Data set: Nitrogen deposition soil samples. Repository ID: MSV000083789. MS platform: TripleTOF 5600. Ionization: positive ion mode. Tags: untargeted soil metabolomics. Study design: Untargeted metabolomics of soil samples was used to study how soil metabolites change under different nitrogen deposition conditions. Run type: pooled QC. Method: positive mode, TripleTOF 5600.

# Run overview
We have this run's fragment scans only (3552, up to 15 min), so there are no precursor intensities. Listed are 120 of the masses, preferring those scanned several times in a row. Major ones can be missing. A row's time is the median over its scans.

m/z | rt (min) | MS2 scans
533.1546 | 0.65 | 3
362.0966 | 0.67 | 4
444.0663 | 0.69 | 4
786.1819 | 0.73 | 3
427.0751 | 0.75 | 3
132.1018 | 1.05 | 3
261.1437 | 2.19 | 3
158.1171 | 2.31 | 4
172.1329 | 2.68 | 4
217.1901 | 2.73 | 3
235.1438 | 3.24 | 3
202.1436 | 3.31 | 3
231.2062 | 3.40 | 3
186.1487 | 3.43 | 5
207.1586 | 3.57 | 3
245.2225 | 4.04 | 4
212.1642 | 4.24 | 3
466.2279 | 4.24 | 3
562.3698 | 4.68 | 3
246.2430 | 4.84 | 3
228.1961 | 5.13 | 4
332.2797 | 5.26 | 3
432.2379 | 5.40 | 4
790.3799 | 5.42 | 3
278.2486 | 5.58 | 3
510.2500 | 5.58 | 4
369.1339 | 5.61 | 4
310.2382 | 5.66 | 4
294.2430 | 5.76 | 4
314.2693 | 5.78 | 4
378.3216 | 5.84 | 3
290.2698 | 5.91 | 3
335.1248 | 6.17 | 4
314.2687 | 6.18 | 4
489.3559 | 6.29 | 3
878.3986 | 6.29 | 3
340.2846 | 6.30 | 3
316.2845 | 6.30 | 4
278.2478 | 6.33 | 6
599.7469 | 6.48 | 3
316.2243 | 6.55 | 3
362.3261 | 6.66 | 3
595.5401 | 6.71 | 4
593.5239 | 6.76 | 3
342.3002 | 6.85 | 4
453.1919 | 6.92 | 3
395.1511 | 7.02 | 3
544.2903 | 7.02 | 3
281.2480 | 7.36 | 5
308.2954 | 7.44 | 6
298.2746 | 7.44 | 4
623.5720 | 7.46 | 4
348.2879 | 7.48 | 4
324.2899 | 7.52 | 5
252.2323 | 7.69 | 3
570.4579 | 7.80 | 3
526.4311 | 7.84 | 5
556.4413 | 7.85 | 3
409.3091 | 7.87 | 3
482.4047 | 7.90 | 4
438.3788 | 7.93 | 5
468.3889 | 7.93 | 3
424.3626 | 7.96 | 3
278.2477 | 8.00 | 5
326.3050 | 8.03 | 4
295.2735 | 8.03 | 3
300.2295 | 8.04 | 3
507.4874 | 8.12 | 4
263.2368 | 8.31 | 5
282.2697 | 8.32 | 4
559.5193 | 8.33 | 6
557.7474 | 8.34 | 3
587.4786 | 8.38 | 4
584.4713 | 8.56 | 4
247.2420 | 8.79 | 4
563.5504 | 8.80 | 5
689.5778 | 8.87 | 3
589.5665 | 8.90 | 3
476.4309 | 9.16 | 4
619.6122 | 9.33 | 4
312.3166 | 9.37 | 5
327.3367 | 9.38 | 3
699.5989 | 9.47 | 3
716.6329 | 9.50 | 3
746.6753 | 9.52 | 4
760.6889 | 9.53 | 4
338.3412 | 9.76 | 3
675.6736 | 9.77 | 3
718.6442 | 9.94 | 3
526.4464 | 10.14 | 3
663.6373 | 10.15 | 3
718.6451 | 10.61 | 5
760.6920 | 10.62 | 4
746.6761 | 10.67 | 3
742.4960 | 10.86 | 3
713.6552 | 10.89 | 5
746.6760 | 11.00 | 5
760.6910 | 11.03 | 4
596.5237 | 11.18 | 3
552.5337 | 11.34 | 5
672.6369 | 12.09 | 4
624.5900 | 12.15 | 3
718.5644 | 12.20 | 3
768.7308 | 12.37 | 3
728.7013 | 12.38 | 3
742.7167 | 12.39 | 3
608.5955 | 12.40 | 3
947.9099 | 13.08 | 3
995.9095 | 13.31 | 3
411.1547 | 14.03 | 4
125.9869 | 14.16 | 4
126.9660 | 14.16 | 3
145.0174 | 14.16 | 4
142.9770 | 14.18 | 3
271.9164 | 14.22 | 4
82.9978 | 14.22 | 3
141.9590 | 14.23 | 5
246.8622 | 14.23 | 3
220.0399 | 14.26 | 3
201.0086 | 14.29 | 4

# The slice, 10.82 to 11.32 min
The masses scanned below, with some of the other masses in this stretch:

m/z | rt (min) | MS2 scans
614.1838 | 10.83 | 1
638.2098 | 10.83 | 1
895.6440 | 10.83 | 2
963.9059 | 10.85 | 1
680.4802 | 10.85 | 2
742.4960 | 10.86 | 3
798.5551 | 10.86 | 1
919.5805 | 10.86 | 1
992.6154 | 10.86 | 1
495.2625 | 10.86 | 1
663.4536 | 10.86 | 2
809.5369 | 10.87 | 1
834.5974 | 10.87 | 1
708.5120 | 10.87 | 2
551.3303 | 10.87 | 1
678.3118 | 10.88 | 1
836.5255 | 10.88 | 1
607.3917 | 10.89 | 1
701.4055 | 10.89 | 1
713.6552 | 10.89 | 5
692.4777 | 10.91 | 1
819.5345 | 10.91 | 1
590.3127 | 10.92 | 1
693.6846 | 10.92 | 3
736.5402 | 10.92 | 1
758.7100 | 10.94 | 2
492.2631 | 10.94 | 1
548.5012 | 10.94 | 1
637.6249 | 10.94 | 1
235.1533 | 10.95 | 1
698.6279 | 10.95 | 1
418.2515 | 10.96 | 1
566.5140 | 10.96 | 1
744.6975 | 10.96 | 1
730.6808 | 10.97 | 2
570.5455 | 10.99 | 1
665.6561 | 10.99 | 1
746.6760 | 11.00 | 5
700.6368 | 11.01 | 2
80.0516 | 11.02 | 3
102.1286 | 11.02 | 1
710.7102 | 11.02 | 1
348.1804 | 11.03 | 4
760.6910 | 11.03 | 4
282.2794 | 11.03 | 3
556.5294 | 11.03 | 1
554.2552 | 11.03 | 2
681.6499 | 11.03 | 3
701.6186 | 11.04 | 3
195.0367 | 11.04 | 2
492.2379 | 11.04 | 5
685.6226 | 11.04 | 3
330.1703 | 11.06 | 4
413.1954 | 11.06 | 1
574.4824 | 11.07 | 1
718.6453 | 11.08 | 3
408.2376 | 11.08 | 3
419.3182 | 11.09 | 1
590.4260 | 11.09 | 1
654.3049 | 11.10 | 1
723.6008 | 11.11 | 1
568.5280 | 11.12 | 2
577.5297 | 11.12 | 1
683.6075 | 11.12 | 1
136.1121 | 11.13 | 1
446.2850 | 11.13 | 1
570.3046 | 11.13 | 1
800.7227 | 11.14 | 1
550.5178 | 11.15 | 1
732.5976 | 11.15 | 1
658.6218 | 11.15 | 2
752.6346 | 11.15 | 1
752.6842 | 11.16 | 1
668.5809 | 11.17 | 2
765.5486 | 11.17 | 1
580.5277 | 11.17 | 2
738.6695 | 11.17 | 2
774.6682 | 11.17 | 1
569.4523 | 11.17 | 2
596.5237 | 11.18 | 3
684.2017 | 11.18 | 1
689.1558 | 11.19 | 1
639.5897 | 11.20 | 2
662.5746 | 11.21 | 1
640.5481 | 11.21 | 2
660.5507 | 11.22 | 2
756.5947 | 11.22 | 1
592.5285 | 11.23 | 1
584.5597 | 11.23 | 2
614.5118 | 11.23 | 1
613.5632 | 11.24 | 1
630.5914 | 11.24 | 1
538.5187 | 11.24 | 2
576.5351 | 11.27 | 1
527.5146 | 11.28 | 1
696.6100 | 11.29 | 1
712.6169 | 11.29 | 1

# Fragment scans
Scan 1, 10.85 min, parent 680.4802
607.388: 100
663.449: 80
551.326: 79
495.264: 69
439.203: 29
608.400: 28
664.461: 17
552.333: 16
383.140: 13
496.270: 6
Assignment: [M+NH4]+ of C42H63O4P, probably Tris(2,4-di-tert-butylphenyl)phosphate, CC(C)(C)c1ccc(OP(=O)(Oc2ccc(C(C)(C)C)cc2C(C)(C)C)Oc2ccc(C(C)(C)C)cc2C(C)(C)C)c(C(C)(C)C)c1. (p = 0.71). Class: Organic phosphoric acids and derivatives.
Peaks: 663.449 C42H64O4P+ (loss of NH3); 607.388 C38H56O4P+ (loss of C4H11N); 551.326 C34H48O4P+; 495.264 C30H40O4P+; 439.203 C26H32O4P+; 383.140 C22H24O4P+
Ranked candidates for C42H63O4P [M+NH4]+: Tris(2,4-di-tert-butylphenyl)phosphate, CC(C)(C)c1ccc(OP(=O)(Oc2ccc(C(C)(C)C)cc2C(C)(C)C)Oc2ccc(C(C)(C)C)cc2C(C)(C)C)c(C(C)(C)C)c1, p=0.71; tris(3,5-ditert-butylphenyl) phosphate, CC(C)(C)c1cc(OP(=O)(Oc2cc(C(C)(C)C)cc(C(C)(C)C)c2)Oc2cc(C(C)(C)C)cc(C(C)(C)C)c2)cc(C(C)(C)C)c1, p=0.04; not listed, p=0.25

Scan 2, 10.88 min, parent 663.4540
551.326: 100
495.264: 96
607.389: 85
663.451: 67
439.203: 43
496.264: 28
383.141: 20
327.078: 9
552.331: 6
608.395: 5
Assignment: Comes out with scan 1, and the two masses fit one molecule, C42H63O4P, as [M+NH4]+ there and [M+H]+ here. Neutral formula C42H63O4P ([M+H]+); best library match Tris(2,4-di-tert-butylphenyl)phosphate, SMILES c1cc(C(C)(C)C)cc(C(C)(C)C)c1OP(=O)(Oc1ccc(C(C)(C)C)cc1C(C)(C)C)Oc1ccc(C(C)(C)C)cc1C(C)(C)C. (Organic phosphoric acids and derivatives).
Peaks: 663.451 C42H64O4P+ precursor; 607.389 C38H56O4P+ (loss of C4H8); 551.326 C34H48O4P+; 495.264 C30H40O4P+; 439.203 C26H32O4P+; 383.141 C22H24O4P+

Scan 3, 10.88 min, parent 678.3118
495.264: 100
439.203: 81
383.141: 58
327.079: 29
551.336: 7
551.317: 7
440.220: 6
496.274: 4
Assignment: Ranked ion formulas (unconfirmed): C34H48NO13+ 0.17. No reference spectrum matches.

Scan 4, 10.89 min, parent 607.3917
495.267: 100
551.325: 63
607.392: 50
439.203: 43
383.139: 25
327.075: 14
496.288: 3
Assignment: Likely formula C38H55O4P ([M+H]+, ion C38H56O4P+). (p = 0.87). Class: Organic phosphoric acids and derivatives.
Peaks: 607.392 C38H56O4P+ precursor; 551.325 C34H48O4P+ (loss of C4H8); 495.267 C30H40O4P+; 439.203 C26H32O4P+; 383.139 C22H24O4P+
Ranked candidates for C38H55O4P [M+H]+: CC(C)(C)c1ccc(OP(=O)(Oc2ccc(C(C)(C)C)cc2C(C)(C)C)Oc2ccc(C(C)(C)C)cc2C(C)(C)C)cc1 (in silico), p=0.16; (2-tert-butylphenyl) bis(2,4-ditert-butylphenyl) phosphate, CC(C)(C)c1ccc(OP(=O)(Oc2ccccc2C(C)(C)C)Oc2ccc(C(C)(C)C)cc2C(C)(C)C)c(C(C)(C)C)c1, p=0.04; not listed, p=0.80

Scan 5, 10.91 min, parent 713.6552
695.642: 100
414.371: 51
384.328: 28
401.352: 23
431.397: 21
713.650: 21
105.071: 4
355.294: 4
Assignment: Tentative composition C46H85N2O3+. (p = 0.65).
Peaks: 713.650 C46H85N2O3+ precursor; 695.642 C46H83N2O2+ (loss of H2O); 431.397 C28H51N2O+; 414.371 C28H48NO+; 401.352 C26H45N2O+; 384.328 C26H42NO+; 105.071 C8H9+

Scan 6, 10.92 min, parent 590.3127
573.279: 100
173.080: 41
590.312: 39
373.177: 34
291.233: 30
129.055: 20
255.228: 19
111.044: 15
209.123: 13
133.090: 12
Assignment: Tentative composition C28H48NO12+. This scan alone may not settle the call. (p = 0.82).
Peaks: 590.312 C28H48NO12+ precursor; 291.233 C19H31O2+; 173.080 C8H13O4+; 129.055 C6H9O3+; 111.044 C6H7O2+

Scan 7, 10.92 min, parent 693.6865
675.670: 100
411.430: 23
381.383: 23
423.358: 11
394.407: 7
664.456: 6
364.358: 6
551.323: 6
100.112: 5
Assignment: Tentative composition C44H89N2O3+. This scan alone may not settle the call.

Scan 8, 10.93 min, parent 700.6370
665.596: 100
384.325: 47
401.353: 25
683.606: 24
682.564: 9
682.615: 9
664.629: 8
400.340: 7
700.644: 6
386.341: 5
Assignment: Tentative composition C42H84NO6+. What was isolated is the M+2 isotope of that ion. (p = 0.70)

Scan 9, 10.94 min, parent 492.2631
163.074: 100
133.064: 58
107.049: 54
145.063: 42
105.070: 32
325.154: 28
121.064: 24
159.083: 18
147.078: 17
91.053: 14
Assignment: Tentative composition C26H38NO8+. (p = 0.51).
Peaks: 163.074 C10H11O2+; 133.064 C9H9O+; 121.064 C8H9O+; 107.049 C7H7O+; 105.070 C8H9+; 91.053 C7H7+

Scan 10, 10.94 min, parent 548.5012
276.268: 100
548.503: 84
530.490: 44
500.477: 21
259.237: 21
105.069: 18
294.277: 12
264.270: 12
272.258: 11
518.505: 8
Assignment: Ion formula C35H66NO3+; adduct and structure open. (p = 0.99).
Peaks: 548.503 C35H66NO3+ precursor; 530.490 C35H64NO2+ (loss of H2O); 294.277 C19H36NO+; 276.268 C19H34N+; 272.258 C16H34NO2+; 264.270 C18H34N+; 105.069 C8H9+

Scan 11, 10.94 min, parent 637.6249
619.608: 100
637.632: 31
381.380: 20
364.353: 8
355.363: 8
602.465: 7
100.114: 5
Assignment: Ion formula C40H81N2O3+; adduct and structure open. This scan alone may not settle the call.

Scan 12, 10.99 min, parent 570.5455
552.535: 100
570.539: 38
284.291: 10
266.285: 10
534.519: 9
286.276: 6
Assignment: [M+H]+ of Cer 35:0;O3, C35H71NO4. (p = 0.94).
Peaks: 570.539 C35H72NO4+ precursor; 552.535 C35H70NO3+ (loss of H2O); 286.276 C17H36NO2+; 266.285 C18H36N+

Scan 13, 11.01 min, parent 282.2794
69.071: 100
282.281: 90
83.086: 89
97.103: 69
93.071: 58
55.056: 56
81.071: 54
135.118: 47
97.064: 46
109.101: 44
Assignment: Ion formula C18H36NO+; adduct and structure open. May be an in-source fragment. (p = 0.97).
Peaks: 282.281 C18H36NO+ precursor; 135.118 C10H15+; 109.101 C8H13+; 97.064 C6H9O+; 93.071 C7H9+; 83.086 C6H11+; 81.071 C6H9+; 69.071 C5H9+

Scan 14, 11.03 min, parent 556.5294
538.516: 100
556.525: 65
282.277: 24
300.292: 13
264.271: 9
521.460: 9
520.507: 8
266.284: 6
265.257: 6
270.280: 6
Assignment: Ion formula C34H70NO4+; adduct and structure open. (p = 1.00). Class: Sphingolipids.
Peaks: 556.525 C34H70NO4+ precursor; 538.516 C34H68NO3+ (loss of H2O); 520.507 C34H66NO2+ (loss of 2 H2O); 300.292 C18H38NO2+; 282.277 C18H36NO+; 270.280 C17H36NO+; 266.284 C18H36N+; 264.271 C18H34N+

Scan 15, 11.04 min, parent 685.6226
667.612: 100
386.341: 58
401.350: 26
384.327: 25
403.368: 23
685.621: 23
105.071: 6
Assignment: Likely formula C44H80N2O3 ([M+H]+, ion C44H81N2O3+). (p = 0.88).
Peaks: 685.621 C44H81N2O3+ precursor; 667.612 C44H79N2O2+ (loss of H2O); 403.368 C26H47N2O+; 401.350 C26H45N2O+; 386.341 C26H44NO+; 384.327 C26H42NO+; 105.071 C8H9+
Ranked candidates for C44H80N2O3 [M+H]+: CCCCCCCCCCCCCCCCCC(=O)NCc1cccc(CNC(=O)CCCCCCCCCCC(O)CCCCCC)c1, p=0.23; CCCCCCCCCCCCCCCCCC(=O)NCc1cccc(CNC(=O)CCCCCCCCCCCCCCCCCO)c1 (in silico), p=0.03; not listed, p=0.74

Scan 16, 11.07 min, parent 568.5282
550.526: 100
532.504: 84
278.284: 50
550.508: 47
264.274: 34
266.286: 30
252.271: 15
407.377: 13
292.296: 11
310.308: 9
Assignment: Ion formula C35H70NO4+; adduct and structure open.

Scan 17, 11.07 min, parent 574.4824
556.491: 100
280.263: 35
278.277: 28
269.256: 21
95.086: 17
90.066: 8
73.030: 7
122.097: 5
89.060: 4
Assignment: By mass alone: 95.086 C7H11+, 73.030 C3H5O2+. Formula: undetermined. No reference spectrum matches.

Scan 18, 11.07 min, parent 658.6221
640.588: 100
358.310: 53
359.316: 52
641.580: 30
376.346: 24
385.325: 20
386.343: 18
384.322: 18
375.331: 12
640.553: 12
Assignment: Ranked ion formulas (unconfirmed): C42H80N3O2+ 0.33. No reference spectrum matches.

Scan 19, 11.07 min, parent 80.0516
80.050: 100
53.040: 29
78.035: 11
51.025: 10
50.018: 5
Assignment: Ion formula C5H6N+; adduct and structure open.

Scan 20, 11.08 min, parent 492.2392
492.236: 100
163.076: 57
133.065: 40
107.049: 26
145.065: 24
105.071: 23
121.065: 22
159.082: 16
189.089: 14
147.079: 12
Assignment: Likely formula C29H30O6 ([M+NH4]+, ion C29H34NO6+). (p = 0.95).
Peaks: 492.236 C29H34NO6+ precursor; 189.089 C12H13O2+; 163.076 C10H11O2+; 159.082 C11H11O+; 147.079 C10H11O+; 145.065 C10H9O+; 133.065 C9H9O+; 121.065 C8H9O+; 107.049 C7H7O+; 105.071 C8H9+
Ranked candidates for C29H30O6 [M+NH4]+: c1ccc(OCC2CO2)c(Cc2cccc(Cc3ccccc3OCC3CO3)c2OCC2CO2)c1, p=0.09; CC(c1ccc(OCC2CO2)cc1)(c1ccc(OCC2CO2)cc1)c1ccc(OCC2CO2)cc1, p=0.06; c1cc(OCC2CO2)ccc1Cc1ccc(Cc2ccc(OCC3CO3)cc2)c(OCC2CO2)c1, p=0.04; not listed, p=0.81

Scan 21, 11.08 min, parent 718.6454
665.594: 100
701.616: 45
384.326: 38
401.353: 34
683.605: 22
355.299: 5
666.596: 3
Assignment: Likely formula C44H80N2O4 ([M+NH4]+, ion C44H84N3O4+). (p = 0.72).
Peaks: 701.616 C44H81N2O4+ (loss of NH3); 683.605 C44H79N2O3+ (loss of H2O + NH3); 665.594 C44H77N2O2+ (loss of 2 H2O + NH3); 401.353 C26H45N2O+

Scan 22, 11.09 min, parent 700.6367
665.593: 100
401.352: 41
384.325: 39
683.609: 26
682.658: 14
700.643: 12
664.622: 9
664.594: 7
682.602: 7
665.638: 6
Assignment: Tentative composition C44H82N3O3+. (p = 0.54).
Peaks: 700.643 C44H82N3O3+ precursor; 683.609 C44H79N2O3+ (loss of NH3); 665.593 C44H77N2O2+ (loss of H2O + NH3); 401.352 C26H45N2O+

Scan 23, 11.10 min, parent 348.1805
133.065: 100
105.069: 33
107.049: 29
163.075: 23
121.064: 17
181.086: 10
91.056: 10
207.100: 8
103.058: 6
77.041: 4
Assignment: Likely formula C19H22O5 ([M+NH4]+, ion C19H26NO5+). (p = 0.75).
Peaks: 207.100 C12H15O3+; 181.086 C10H13O3+; 163.075 C10H11O2+; 133.065 C9H9O+; 121.064 C8H9O+; 107.049 C7H7O+; 105.069 C8H9+
Ranked candidates for C19H22O5 [M+NH4]+: OCC(O)COc1ccc(Cc2ccc(OCC3CO3)cc2)cc1, p=0.14; OCC(O)COc1ccccc1Cc1ccccc1OCC1CO1, p=0.06; OCC(O)COc1ccccc1Cc1ccc(OCC2CO2)cc1, p=0.05; not listed, p=0.75

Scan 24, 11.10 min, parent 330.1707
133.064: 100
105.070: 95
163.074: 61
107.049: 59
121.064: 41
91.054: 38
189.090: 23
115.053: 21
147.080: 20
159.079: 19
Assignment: Tentatively c1cc(OCC2CO2)ccc1Cc1ccc(OCC2CO2)cc1 or a related isomer (C19H20O4, [M+NH4]+). (p = 0.56).
Peaks: 189.090 C12H13O2+; 147.080 C10H11O+; 133.064 C9H9O+; 121.064 C8H9O+; 115.053 C9H7+; 107.049 C7H7O+; 105.070 C8H9+; 91.054 C7H7+
Ranked candidates for C19H20O4 [M+NH4]+: c1cc(OCC2CO2)ccc1Cc1ccc(OCC2CO2)cc1, p=0.30; c1ccc(OCC2CO2)c(Cc2ccccc2OCC2CO2)c1, p=0.12; c1ccc(OCC2CO2)c(Cc2ccc(OCC3CO3)cc2)c1, p=0.07; not listed, p=0.51

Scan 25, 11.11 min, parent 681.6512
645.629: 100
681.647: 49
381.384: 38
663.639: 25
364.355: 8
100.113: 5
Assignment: Likely formula C42H84N2O4 ([M+H]+, ion C42H85N2O4+). (p = 0.98).
Peaks: 681.647 C42H85N2O4+ precursor; 663.639 C42H83N2O3+ (loss of H2O); 645.629 C42H81N2O2+ (loss of 2 H2O); 381.384 C24H49N2O+; 364.355 C24H46NO+; 100.113 C6H14N+

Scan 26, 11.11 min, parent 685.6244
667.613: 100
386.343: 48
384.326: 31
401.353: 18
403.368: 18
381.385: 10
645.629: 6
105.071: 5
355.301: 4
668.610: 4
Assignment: Likely formula C44H80N2O3 ([M+H]+, ion C44H81N2O3+). (p = 0.88).
Peaks: 667.613 C44H79N2O2+ (loss of H2O); 403.368 C26H47N2O+; 401.353 C26H45N2O+; 386.343 C26H44NO+; 384.326 C26H42NO+; 381.385 C24H49N2O+; 105.071 C8H9+
Ranked candidates for C44H80N2O3 [M+H]+: CCCCCCCCCCCCCCCCCC(=O)NCc1cccc(CNC(=O)CCCCCCCCCCC(O)CCCCCC)c1, p=0.23; CCCCCCCCCCCCCCCCCC(=O)NCc1cccc(CNC(=O)CCCCCCCCCCCCCCCCCO)c1 (in silico), p=0.03; not listed, p=0.74

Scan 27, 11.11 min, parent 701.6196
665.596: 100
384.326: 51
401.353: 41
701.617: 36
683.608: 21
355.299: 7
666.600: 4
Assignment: Tentatively CCCCCCC(O)CCCCCCCCCCC(=O)NCc1cccc(CNC(=O)CCCCCCCCCCC(O)CCCCCC)c1 or a related isomer (C44H80N2O4, [M+H]+). (p = 0.55). Class: Fatty Acyls.
Peaks: 701.617 C44H81N2O4+ precursor; 683.608 C44H79N2O3+ (loss of H2O); 665.596 C44H77N2O2+ (loss of 2 H2O); 401.353 C26H45N2O+; 384.326 C26H42NO+

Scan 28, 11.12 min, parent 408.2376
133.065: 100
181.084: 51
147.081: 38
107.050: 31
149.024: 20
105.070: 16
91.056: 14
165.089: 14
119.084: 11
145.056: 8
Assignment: Likely formula C22H30O6 ([M+NH4]+, ion C22H34NO6+). (p = 0.98).
Peaks: 149.024 C8H5O3+; 147.081 C10H11O+; 133.065 C9H9O+; 119.084 C9H11+; 107.050 C7H7O+; 105.070 C8H9+

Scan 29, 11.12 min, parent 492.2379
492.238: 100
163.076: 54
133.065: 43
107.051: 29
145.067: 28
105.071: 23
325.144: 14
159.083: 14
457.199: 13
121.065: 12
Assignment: Likely formula C29H30O6 ([M+NH4]+, ion C29H34NO6+). (p = 0.95).
Peaks: 492.238 C29H34NO6+ precursor; 457.199 C29H29O5+ (loss of H2O + NH3); 325.144 C20H21O4+; 163.076 C10H11O2+; 133.065 C9H9O+; 121.065 C8H9O+; 107.051 C7H7O+; 105.071 C8H9+
Ranked candidates for C29H30O6 [M+NH4]+: c1ccc(OCC2CO2)c(Cc2cccc(Cc3ccccc3OCC3CO3)c2OCC2CO2)c1, p=0.09; CC(c1ccc(OCC2CO2)cc1)(c1ccc(OCC2CO2)cc1)c1ccc(OCC2CO2)cc1, p=0.06; c1cc(OCC2CO2)ccc1Cc1ccc(Cc2ccc(OCC3CO3)cc2)c(OCC2CO2)c1, p=0.04; not listed, p=0.81

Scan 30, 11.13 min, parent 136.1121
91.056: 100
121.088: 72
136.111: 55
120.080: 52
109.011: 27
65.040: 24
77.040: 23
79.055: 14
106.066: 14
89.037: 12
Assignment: Ion formula C9H14N+; adduct and structure open. (p = 1.00).
Peaks: 136.111 C9H14N+ precursor; 120.080 C8H10N+ (loss of CH4); 106.066 C7H8N+ (loss of C2H6); 91.056 C7H7+ (loss of C2H7N); 79.055 C6H7+ (loss of C3H7N); 77.040 C6H5+ (loss of C3H9N)

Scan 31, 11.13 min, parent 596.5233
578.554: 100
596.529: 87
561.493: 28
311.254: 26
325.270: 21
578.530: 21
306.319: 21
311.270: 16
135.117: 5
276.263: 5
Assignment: Tentative composition C36H70NO5+. This scan alone may not settle the call.

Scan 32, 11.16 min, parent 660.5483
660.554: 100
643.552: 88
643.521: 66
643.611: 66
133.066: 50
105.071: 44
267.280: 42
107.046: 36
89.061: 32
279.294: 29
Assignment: Mass differences fit NH3 to 643.521. By mass alone: 105.071 C8H9+. Formula: undetermined. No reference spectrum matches.

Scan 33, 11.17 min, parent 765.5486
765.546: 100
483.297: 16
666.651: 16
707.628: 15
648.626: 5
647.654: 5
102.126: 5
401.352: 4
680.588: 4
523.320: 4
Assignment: Tentative composition C40H79NO10P+. What was isolated is the M+1 isotope of that ion.

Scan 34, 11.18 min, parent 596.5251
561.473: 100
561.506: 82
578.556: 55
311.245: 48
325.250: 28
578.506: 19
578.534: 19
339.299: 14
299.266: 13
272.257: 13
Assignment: Tentative composition C36H70NO5+.

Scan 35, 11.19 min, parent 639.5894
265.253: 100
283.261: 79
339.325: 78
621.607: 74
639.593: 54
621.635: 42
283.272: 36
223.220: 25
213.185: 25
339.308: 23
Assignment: Tentative composition C40H79O5+. This scan alone may not settle the call. (p = 0.79).
Peaks: 639.593 C40H79O5+ precursor; 339.325 C22H43O2+; 339.308 C25H39+; 283.261 C18H35O2+; 265.253 C18H33O+; 213.185 C13H25O2+

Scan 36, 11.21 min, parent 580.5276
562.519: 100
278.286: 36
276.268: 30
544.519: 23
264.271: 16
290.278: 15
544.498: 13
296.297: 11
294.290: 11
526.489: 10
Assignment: Tentatively the lipid Cer 36:2;O3 (C36H69NO4, [M+H]+). (p = 0.61).
Peaks: 562.519 C36H68NO3+ (loss of H2O); 526.489 C32H64NO4+ (loss of C4H6); 296.297 C19H38NO+; 278.286 C19H36N+; 276.268 C19H34N+; 264.271 C18H34N+

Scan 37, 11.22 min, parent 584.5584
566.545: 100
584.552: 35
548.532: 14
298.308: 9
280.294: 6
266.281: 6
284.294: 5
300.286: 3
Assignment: Tentative composition C36H74NO4+. Another ion of the same compound would help confirm this.

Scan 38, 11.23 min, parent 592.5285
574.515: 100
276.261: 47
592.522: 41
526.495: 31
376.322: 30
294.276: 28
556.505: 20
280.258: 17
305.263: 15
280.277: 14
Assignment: Probably Cer 37:3;O3, C37H69NO4, as [M+H]+. This scan alone may not settle the call. (p = 0.71).
Peaks: 574.515 C37H68NO3+ (loss of H2O); 556.505 C37H66NO2+ (loss of 2 H2O); 376.322 C24H42NO2+

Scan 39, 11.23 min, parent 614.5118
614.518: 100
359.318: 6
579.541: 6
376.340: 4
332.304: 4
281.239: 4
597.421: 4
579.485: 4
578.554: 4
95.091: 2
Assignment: Appears at about the same time as scan 38, and the two masses fit one molecule, C37H69NO4, as [M+H]+ there and [M+Na]+ here. The ion is then C37H69NNaO4+.

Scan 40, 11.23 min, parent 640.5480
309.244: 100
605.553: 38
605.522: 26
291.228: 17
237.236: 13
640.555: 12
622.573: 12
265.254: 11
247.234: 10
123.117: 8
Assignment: Tentative composition C38H74NO6+. This scan alone may not settle the call.

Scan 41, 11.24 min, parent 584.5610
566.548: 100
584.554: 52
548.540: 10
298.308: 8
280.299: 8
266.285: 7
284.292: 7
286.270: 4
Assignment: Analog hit: Cer 34:0;O2 | [M+H]+ | delta +44.0262 | +C2H4O. Likely C36H73NO4, observed as [M+H]+. Treat the relationship as a lead only.
Peaks: 566.548 C36H72NO3+ (loss of H2O); 548.540 C36H70NO2+ (loss of 2 H2O); 298.308 C19H40NO+; 280.299 C19H38N+

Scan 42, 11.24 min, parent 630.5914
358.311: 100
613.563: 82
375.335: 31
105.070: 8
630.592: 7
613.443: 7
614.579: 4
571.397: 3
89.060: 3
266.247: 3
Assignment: Tentative composition C40H76N3O2+. (p = 0.81).
Peaks: 630.592 C40H76N3O2+ precursor; 613.563 C40H73N2O2+ (loss of NH3); 375.335 C24H43N2O+; 358.311 C24H40NO+; 105.070 C8H9+

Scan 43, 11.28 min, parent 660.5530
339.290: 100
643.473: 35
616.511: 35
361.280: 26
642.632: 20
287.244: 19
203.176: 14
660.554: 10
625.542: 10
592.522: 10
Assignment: Ion formula C41H74NO5+; adduct and structure open. (p = 1.00).
Peaks: 660.554 C41H74NO5+ precursor; 339.290 C21H39O3+

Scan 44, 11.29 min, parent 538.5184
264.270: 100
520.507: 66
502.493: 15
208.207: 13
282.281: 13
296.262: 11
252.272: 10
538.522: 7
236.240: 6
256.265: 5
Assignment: Cer 18:1;O2/16:0, C34H67NO3, [M+H]+; ceramide by its class-specific fragments.
Peaks: 538.522 C34H68NO3+ precursor; 520.507 C34H66NO2+ (loss of H2O); 282.281 C18H36NO+; 264.270 C18H34N+; 256.265 C16H34NO+; 208.207 C14H26N+

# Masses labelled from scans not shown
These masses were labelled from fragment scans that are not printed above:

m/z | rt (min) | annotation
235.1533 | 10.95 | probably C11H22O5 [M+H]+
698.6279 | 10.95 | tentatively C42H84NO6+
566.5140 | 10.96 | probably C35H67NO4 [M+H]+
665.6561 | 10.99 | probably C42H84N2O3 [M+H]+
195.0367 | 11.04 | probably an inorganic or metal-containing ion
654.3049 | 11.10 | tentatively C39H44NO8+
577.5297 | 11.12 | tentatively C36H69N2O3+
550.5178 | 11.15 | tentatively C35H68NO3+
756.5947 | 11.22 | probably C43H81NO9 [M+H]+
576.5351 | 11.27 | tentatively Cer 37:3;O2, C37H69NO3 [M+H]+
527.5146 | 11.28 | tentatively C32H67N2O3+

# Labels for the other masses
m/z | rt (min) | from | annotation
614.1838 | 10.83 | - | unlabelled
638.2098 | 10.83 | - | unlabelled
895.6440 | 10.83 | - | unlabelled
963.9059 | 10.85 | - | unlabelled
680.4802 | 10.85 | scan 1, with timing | probably [M+NH4]+ of the molecule that gives 663.4536 (putatively Tris(2,4-di-tert-butylphenyl)phosphate), usually a lab contaminant
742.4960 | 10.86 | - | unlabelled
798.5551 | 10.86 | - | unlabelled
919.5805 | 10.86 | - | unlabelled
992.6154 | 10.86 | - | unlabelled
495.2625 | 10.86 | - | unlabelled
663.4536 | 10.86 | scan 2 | putatively Tris(2,4-di-tert-butylphenyl)phosphate, C42H63O4P [M+H]+, usually a lab contaminant
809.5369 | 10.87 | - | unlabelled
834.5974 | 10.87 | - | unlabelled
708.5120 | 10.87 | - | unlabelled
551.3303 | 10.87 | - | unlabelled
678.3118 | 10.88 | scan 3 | unlabelled
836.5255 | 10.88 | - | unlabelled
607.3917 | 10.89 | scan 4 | probably C38H55O4P [M+H]+
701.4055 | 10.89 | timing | probably [M+K]+ of the molecule that gives 663.4536 (putatively Tris(2,4-di-tert-butylphenyl)phosphate), usually a lab contaminant
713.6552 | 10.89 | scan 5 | tentatively C46H85N2O3+
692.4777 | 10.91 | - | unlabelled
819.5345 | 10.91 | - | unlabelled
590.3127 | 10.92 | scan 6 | tentatively C28H48NO12+
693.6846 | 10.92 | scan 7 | tentatively C44H89N2O3+
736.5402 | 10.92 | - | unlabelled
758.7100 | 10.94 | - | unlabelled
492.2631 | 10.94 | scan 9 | tentatively C26H38NO8+
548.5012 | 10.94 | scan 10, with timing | probably [M+H-H2O]+ of the molecule that gives 566.5140 (C35H67NO4)
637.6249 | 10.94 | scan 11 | probably C40H81N2O3+
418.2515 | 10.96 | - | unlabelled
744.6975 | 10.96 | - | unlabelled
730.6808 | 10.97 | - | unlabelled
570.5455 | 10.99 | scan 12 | Cer 35:0;O3, C35H71NO4 [M+H]+
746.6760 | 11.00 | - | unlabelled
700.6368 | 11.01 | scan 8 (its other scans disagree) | perhaps an isotope peak of C42H84NO6+
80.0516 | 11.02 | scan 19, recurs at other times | probably C5H6N+ (perhaps background, or a peak's tail)
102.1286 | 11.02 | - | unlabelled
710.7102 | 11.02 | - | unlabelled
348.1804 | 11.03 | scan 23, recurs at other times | probably C19H22O5 [M+NH4]+ (perhaps background, or a peak's tail)
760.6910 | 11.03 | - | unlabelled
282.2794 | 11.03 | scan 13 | C18H36NO+
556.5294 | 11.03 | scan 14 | C34H70NO4+
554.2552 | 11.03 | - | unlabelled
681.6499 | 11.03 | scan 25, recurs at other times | probably C42H84N2O4 [M+H]+ (perhaps background, or a peak's tail)
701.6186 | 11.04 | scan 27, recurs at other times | tentatively CCCCCCC(O)CCCCCCCCCCC(=O)NCc1cccc(CNC(=O)CCCCCCCCCCC(O)CCCCCC)c1 or an isomer, C44H80N2O4 [M+H]+, usually a lab contaminant (perhaps background, or a peak's tail)
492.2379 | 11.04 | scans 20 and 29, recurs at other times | probably C29H30O6 [M+NH4]+ (perhaps background, or a peak's tail)
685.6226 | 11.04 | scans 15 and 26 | probably C44H80N2O3 [M+H]+
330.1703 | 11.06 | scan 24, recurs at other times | tentatively c1cc(OCC2CO2)ccc1Cc1ccc(OCC2CO2)cc1 or an isomer, C19H20O4 [M+NH4]+, usually a lab contaminant (perhaps background, or a peak's tail)
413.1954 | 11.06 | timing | probably [M+Na]+ of the molecule that gives 408.2376 (C22H30O6)
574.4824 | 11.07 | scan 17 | unlabelled
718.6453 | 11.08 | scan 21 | probably C44H80N2O4 [M+NH4]+
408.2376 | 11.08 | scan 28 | probably C22H30O6 [M+NH4]+
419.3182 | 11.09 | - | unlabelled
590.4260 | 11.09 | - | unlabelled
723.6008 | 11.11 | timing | probably [M+Na]+ of the molecule that gives 718.6453 (C44H80N2O4)
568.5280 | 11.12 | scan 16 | probably C35H70NO4+
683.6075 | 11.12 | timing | probably [M+H-H2O]+ of the molecule that gives 718.6453 (C44H80N2O4)
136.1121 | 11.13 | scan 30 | C9H14N+
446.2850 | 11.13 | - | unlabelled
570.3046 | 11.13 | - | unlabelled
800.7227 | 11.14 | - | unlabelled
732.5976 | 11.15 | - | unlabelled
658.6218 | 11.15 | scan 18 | unlabelled
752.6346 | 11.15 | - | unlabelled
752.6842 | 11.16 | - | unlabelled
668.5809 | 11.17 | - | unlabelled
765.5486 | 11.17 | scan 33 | perhaps an isotope peak of C40H79NO10P+
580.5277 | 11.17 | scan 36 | tentatively Cer 36:2;O3, C36H69NO4 [M+H]+
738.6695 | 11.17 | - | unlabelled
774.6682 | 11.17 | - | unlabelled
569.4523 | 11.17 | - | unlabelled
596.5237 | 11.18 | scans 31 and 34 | tentatively C36H70NO5+
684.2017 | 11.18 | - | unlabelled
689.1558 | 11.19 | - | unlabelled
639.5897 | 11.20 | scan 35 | tentatively C40H79O5+
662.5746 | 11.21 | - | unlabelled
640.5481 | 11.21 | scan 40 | tentatively C38H74NO6+
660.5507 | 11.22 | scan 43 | C41H74NO5+
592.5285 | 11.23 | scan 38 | likely Cer 37:3;O3, C37H69NO4 [M+H]+
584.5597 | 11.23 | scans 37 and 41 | probably C36H73NO4 [M+H]+
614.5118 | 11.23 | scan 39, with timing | probably [M+Na]+ of the molecule that gives 592.5285 (likely Cer 37:3;O3)
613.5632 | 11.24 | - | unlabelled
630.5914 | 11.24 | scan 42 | tentatively C40H76N3O2+
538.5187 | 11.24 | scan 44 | Cer 18:1;O2/16:0, C34H67NO3 [M+H]+
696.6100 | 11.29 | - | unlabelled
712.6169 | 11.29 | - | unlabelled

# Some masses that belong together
- At 10.86 min, 3 masses probably come from one molecule, putatively Tris(2,4-di-tert-butylphenyl)phosphate (C42H63O4P), usually a lab contaminant: 663.4536 [M+H]+, 680.4802 [M+NH4]+ and 701.4055 [M+K]+.
- At 10.96 min, 2 masses probably come from one molecule, C35H67NO4: 566.5140 [M+H]+ and 548.5012 [M+H-H2O]+.
- At 11.08 min, 3 masses probably come from one molecule, C44H80N2O4: 718.6453 [M+NH4]+, 723.6008 [M+Na]+ and 683.6075 [M+H-H2O]+.
- At 11.08 min, 2 masses probably come from one molecule, C22H30O6: 408.2376 [M+NH4]+ and 413.1954 [M+Na]+.
- At 11.23 min, 2 masses probably come from one molecule, likely Cer 37:3;O3 (C37H69NO4): 592.5285 [M+H]+ and 614.5118 [M+Na]+.